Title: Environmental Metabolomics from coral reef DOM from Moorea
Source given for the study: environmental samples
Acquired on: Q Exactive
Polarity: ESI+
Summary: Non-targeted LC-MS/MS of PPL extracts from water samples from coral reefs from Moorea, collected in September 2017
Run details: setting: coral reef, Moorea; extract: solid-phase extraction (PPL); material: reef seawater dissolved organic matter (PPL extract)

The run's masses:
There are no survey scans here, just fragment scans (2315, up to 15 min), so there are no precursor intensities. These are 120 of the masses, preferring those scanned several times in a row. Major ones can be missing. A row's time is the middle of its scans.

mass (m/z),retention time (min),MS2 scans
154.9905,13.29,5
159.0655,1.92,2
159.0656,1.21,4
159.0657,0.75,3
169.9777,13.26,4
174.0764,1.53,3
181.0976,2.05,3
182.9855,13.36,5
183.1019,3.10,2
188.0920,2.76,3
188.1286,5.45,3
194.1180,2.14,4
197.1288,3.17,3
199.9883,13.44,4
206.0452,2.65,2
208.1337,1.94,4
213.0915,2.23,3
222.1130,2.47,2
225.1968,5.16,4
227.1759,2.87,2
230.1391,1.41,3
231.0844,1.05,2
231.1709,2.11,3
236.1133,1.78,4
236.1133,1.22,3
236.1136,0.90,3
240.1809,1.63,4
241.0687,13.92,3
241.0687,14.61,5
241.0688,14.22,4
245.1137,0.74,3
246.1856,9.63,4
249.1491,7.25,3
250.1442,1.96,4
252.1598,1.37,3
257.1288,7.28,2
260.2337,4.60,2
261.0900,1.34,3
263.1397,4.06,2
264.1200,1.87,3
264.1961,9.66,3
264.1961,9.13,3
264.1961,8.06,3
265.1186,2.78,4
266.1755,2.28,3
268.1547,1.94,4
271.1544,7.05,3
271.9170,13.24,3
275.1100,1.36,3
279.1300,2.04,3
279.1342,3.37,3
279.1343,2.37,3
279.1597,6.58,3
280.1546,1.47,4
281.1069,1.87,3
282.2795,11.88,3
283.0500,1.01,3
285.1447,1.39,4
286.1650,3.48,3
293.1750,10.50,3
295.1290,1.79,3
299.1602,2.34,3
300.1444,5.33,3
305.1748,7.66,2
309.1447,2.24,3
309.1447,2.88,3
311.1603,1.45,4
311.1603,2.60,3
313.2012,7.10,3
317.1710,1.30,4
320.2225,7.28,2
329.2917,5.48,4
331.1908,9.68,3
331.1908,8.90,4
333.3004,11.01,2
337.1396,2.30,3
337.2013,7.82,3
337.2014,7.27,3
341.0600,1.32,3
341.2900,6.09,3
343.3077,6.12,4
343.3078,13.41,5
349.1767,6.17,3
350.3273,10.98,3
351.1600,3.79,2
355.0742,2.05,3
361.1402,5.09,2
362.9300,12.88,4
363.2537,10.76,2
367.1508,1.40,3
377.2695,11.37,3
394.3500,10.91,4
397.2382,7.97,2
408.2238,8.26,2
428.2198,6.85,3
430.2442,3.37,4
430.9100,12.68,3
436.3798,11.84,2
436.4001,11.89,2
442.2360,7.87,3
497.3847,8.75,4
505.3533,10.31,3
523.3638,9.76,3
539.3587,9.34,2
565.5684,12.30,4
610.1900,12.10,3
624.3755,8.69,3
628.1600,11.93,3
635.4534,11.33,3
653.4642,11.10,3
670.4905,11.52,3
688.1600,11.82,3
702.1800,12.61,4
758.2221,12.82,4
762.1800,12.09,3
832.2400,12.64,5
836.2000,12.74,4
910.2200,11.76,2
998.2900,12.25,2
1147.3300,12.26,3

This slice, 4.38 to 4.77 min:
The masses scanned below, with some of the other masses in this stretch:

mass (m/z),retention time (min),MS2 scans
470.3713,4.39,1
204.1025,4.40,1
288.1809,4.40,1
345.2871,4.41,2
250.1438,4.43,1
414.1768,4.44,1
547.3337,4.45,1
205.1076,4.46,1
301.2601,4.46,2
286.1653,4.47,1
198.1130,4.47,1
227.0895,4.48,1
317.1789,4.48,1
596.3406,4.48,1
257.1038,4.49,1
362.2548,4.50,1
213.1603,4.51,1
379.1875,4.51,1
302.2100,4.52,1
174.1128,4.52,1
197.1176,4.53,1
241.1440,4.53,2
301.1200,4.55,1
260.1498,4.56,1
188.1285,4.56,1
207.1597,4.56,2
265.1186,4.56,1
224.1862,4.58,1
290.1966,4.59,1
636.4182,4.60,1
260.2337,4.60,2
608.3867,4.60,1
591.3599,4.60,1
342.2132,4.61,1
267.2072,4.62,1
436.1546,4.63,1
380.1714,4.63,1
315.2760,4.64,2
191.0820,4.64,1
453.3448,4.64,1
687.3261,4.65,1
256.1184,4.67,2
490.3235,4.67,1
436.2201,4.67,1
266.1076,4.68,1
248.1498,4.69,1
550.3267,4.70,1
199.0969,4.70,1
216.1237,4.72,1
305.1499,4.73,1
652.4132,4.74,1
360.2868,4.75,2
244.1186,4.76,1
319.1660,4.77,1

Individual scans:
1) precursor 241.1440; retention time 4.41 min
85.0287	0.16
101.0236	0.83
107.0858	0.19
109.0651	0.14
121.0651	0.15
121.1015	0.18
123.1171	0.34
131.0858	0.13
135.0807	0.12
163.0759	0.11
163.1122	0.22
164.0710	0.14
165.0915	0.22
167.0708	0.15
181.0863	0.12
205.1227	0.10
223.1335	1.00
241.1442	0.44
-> C13H21O4+; most likely C13H20O4 as [M+H]+. No structure assigned.

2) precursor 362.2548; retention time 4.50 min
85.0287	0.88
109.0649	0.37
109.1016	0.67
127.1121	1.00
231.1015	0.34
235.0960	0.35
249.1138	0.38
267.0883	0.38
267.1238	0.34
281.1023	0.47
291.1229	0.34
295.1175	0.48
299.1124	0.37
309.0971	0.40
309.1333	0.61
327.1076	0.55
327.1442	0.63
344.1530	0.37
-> Best ion formula, uncertain: C18H36NO6+. This spectrum alone may not be enough to confirm it.

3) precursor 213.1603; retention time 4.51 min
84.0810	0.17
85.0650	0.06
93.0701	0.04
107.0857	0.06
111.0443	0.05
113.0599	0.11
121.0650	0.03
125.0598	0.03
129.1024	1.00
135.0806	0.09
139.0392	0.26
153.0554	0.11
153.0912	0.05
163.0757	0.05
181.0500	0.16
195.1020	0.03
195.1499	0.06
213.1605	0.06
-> C11H21N2O2+; most likely C11H20N2O2 as [M+H]+. No structure assigned.

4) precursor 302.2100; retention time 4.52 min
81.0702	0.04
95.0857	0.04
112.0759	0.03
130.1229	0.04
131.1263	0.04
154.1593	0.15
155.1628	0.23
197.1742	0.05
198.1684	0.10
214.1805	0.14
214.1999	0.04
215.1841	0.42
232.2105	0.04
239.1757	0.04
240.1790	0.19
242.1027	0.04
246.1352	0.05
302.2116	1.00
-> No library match. Formula: undetermined. Low-mass fragments fit 154.1593 C10H20N+, 130.1229 C7H16NO+, 112.0759 C6H10NO+, 95.0857 C7H11+, 81.0702 C6H9+.

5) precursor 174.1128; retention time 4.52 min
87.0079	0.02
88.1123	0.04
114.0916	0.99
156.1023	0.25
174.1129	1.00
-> The ion is C8H16NO3+.

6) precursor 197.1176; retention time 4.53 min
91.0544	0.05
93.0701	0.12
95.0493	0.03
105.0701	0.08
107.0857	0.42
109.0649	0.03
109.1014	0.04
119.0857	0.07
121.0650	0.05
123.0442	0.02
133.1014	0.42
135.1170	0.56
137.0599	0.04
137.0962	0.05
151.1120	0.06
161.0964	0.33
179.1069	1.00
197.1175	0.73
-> Losses: H2O (water) to 179.1069, H4O2 (two waters) to 161.0964. Neutral formula C11H16O3 ([M+H]+); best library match Loliolide, SMILES CC1(C)CC(O)CC2(C)OC(=O)C=C12. No standard was run, so an isomer is possible.

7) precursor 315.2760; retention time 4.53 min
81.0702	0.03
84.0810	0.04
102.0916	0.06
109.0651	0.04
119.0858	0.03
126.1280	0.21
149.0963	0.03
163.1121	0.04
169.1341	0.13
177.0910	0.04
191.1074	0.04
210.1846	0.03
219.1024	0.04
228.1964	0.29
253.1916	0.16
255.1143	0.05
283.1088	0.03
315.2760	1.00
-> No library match. Formula candidates: C16H35N4O2+ 0.16. Low-mass fragments fit 169.1341 C9H17N2O+, 126.1280 C8H16N+, 109.0651 C7H9O+, 102.0916 C5H12NO+, 84.0810 C5H10N+.

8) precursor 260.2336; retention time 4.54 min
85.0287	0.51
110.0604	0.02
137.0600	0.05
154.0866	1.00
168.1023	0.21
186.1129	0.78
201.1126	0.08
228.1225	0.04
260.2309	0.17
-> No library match. Formula: undetermined.

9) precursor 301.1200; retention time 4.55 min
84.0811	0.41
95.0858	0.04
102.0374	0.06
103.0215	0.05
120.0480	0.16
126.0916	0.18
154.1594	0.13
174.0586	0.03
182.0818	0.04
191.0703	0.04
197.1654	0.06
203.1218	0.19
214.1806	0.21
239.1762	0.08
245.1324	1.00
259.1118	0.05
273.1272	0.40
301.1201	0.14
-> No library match. Formula: undetermined. Low-mass fragments fit 126.0916 C7H12NO+, 84.0811 C5H10N+.

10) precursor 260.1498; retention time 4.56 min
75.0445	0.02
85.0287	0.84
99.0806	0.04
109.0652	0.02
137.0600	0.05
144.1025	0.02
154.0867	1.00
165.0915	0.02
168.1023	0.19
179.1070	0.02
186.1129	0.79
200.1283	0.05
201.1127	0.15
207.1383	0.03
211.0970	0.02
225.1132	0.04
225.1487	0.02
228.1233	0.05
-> Level 3: CAR 5:1;O | C12H21NO5 | [M+H]+. The places of the oxygens and of any double bond are not determined.

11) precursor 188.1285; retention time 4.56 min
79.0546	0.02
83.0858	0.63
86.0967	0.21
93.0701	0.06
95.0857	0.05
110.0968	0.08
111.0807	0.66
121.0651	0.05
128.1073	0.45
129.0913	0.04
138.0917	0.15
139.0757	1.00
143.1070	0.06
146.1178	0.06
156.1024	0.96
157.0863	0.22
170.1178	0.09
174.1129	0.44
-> C9H18NO3+; most likely C9H17NO3 as [M+H]+. No structure assigned. Likely class: Fatty Acyls.
Chance of each structure for C9H17NO3 [M+H]+:
  methyl 8-amino-8-oxooctanoate, COC(=O)CCCCCCC(N)=O: 0.35
  9-amino-9-oxononanoic acid, NC(=O)CCCCCCCC(=O)O: 0.04
  none of these: 0.61

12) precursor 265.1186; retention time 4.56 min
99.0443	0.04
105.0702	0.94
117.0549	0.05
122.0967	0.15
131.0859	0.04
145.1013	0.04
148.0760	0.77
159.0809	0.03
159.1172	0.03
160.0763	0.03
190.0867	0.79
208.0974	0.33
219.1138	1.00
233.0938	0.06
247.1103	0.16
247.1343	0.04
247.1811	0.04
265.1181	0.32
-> C13H17N2O4+; most likely C13H16N2O4 as [M+H]+. No structure assigned. Likely class: Carboxylic acids and derivatives.
Chance of each structure for C13H16N2O4 [M+H]+:
  O=C(O)CNC(=O)CC(=O)NCCc1ccccc1 (in silico): 0.22
  none of these: 0.78

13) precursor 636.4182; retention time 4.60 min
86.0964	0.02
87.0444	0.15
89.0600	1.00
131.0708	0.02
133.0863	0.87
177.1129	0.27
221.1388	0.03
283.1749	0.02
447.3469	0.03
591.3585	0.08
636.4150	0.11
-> C28H62NO14+; most likely C28H58O14 as [M+NH4]+. No structure assigned.
Chance of each structure for C28H58O14 [M+NH4]+:
  CCOCCOCCOCCOCCOCCOCCOCCOCCOCCOCCOCCOCCOCCO: 0.19
  OCCOCCOCCOCCOCCOCCOCCCCOCCOCCOCCOCCOCCOCCO (in silico): 0.13
  none of these: 0.68

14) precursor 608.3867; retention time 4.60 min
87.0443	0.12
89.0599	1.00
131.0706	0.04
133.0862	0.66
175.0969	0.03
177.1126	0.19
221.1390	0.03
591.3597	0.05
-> Tentative: HO-PEG13-OH (C26H54O14, [M+NH4]+), OCCOCCOCCOCCOCCOCCOCCOCCOCCOCCOCCOCCOCCO, or a close isomer.

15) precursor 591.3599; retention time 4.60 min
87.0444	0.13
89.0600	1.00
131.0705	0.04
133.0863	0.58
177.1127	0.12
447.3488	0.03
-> Elutes with scan 14, and the two masses fit one molecule, C26H54O14, as [M+NH4]+ there and [M+H]+ here. Assigned ions: 177.1127 C8H17O4+, 133.0863 C6H13O3+, 131.0705 C6H11O3+, 89.0600 C4H9O2+, 87.0444 C4H7O2+. [M+H]+ of HO-PEG13-OH (C26H54O14); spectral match. OCCOCCOCCOCCOCCOCCOCCOCCOCCOCCOCCOCCOCCO

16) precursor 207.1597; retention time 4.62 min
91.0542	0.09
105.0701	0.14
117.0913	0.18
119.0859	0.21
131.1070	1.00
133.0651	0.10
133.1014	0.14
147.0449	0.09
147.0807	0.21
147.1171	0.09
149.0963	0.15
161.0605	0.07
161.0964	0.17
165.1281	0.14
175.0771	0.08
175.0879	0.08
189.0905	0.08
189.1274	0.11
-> C10H23O4+; most likely C10H22O4 as [M+H]+. No structure assigned.

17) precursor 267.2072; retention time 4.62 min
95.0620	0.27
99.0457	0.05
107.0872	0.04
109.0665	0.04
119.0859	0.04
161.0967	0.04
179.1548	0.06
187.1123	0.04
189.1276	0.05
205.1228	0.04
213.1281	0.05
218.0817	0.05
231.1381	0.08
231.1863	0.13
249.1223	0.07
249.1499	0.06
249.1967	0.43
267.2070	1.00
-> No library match. Formula: undetermined. Precursor loses H2O to 249.1967, 2 H2O to 231.1863. Low-mass fragments fit 119.0859 C9H11+.

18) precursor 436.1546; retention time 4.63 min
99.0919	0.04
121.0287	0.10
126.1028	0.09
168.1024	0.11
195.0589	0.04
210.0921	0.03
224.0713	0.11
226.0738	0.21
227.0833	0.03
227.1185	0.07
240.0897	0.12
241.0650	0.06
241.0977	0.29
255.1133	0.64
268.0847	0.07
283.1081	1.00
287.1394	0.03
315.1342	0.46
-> Best ion formula, uncertain: C20H26N3O6S+. This ion alone may not settle the call.

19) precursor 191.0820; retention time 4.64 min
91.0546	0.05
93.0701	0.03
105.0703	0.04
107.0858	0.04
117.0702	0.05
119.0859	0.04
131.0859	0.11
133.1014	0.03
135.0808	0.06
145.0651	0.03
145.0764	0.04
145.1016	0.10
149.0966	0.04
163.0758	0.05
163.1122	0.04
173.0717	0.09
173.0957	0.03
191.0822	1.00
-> C10H11N2O2+; most likely C10H10N2O2 as [M+H]+. No structure assigned.

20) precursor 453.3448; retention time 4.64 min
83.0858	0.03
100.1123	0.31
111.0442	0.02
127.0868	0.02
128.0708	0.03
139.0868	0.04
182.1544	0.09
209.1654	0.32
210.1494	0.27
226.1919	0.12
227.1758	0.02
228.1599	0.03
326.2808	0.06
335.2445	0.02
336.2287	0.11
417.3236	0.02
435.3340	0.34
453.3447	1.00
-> The ion is C24H45N4O4+. Likely class: Lactams.

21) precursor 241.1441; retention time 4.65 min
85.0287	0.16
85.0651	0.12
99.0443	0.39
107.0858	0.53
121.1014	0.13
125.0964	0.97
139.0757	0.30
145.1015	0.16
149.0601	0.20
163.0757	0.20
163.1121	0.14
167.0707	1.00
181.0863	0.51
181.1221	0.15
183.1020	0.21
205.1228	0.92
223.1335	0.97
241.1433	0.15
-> Peaks explained: 223.1335 C13H19O3+, 167.0707 C9H11O3+, 125.0964 C8H13O+. C13H21O4+; most likely C13H20O4 as [M+H]+. No structure assigned.

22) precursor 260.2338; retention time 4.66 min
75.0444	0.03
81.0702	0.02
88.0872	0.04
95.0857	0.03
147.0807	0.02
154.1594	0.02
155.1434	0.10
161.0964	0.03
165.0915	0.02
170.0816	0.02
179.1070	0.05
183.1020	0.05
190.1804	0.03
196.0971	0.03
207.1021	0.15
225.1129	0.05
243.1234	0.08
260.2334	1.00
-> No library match. Formula: undetermined. Low-mass fragments fit 155.1434 C10H19O+, 95.0857 C7H11+, 88.0872 C3H10N3+, 81.0702 C6H9+, 75.0444 C3H7O2+.

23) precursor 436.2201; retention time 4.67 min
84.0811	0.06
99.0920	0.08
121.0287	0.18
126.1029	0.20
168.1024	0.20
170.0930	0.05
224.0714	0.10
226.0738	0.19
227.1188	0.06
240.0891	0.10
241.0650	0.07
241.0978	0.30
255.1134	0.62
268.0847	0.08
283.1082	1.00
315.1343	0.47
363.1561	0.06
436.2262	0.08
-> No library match. Formula: undetermined. Low-mass fragments fit 168.1024 C9H14NO2+, 126.1029 C6H12N3+, 99.0920 C5H11N2+, 84.0811 C5H10N+.

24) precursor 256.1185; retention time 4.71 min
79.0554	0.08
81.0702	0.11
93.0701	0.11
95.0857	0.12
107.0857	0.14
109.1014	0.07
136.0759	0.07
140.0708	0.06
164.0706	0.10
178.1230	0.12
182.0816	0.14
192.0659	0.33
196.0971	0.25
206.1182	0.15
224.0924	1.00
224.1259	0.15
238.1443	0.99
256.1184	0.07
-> The ion is C12H18NO5+. A better scan would help confirm this.

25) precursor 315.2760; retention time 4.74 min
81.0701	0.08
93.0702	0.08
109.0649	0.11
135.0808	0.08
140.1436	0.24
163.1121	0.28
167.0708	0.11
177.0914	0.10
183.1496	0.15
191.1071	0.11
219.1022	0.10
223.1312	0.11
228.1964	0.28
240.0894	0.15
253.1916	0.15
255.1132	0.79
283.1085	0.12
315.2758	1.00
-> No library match. Formula: undetermined. Low-mass fragments fit 140.1436 C9H18N+, 109.0649 C7H9O+, 93.0702 C7H9+, 81.0701 C6H9+.

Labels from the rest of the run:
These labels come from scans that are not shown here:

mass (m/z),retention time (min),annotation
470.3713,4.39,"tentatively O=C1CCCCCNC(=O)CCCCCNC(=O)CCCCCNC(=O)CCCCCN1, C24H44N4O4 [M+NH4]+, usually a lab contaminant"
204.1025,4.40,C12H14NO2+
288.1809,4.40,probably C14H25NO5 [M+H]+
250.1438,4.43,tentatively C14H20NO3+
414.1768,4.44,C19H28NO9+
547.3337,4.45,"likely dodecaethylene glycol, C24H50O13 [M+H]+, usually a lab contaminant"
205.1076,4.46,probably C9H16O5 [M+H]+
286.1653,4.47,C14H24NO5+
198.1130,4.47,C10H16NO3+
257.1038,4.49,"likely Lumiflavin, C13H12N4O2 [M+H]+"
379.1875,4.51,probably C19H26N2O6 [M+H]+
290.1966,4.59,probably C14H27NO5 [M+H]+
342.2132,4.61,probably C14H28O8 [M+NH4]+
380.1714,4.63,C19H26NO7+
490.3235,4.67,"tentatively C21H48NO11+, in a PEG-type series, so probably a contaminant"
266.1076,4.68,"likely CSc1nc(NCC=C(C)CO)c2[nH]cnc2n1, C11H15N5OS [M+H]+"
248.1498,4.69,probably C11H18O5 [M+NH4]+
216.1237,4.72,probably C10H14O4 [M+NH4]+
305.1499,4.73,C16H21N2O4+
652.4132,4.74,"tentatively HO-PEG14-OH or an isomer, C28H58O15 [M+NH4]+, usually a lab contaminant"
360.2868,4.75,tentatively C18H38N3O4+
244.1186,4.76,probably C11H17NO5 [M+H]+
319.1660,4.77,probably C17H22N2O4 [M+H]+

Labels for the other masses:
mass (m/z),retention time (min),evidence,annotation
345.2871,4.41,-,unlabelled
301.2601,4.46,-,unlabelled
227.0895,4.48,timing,probably [M+Na]+ of the molecule that gives 205.1076 (C9H16O5)
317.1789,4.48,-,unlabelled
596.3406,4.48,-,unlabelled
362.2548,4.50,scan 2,tentatively C18H36NO6+
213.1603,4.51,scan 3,probably C11H20N2O2 [M+H]+
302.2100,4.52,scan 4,unlabelled
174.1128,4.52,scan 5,C8H16NO3+
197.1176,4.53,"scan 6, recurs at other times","putatively Loliolide, C11H16O3 [M+H]+ (perhaps background, or a peak's tail)"
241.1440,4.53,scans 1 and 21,probably C13H20O4 [M+H]+
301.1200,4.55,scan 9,unlabelled
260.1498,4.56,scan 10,"CAR 5:1;O, C12H21NO5 [M+H]+"
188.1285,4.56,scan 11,probably C9H17NO3 [M+H]+
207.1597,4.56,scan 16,probably C10H22O4 [M+H]+
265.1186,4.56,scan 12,probably C13H16N2O4 [M+H]+
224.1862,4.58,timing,probably [M+NH4]+ of the molecule that gives 207.1597 (C10H22O4)
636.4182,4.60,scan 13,"probably C28H58O14 [M+NH4]+, in a PEG-type series, so probably a contaminant"
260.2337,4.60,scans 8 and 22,unlabelled
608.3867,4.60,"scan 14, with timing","probably [M+NH4]+ of the molecule that gives 591.3599 (putatively HO-PEG13-OH), usually a lab contaminant"
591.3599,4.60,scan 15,"putatively HO-PEG13-OH, C26H54O14 [M+H]+, usually a lab contaminant"
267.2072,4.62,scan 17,unlabelled
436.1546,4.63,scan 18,tentatively C20H26N3O6S+
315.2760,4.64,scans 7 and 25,unlabelled
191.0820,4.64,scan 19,probably C10H10N2O2 [M+H]+
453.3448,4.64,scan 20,C24H45N4O4+
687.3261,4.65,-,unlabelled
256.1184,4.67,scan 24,probably C12H18NO5+
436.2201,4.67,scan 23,unlabelled
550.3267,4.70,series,"probably a PEG-type polymer or detergent, one of a series 44.026 Da apart in neutral mass"
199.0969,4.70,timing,probably [M+H]+ of the molecule that gives 216.1237 (C10H14O4)

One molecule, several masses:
- At 4.46 min, 2 masses probably come from one molecule, C9H16O5: 205.1076 [M+H]+ and 227.0895 [M+Na]+.
- At 4.56 min, 2 masses probably come from one molecule, C10H22O4: 207.1597 [M+H]+ and 224.1862 [M+NH4]+.
- At 4.60 min, 2 masses probably come from one molecule, putatively HO-PEG13-OH (C26H54O14), usually a lab contaminant: 591.3599 [M+H]+ and 608.3867 [M+NH4]+.
- At 4.72 min, 2 masses probably come from one molecule, C10H14O4: 216.1237 [M+NH4]+ and 199.0969 [M+H]+.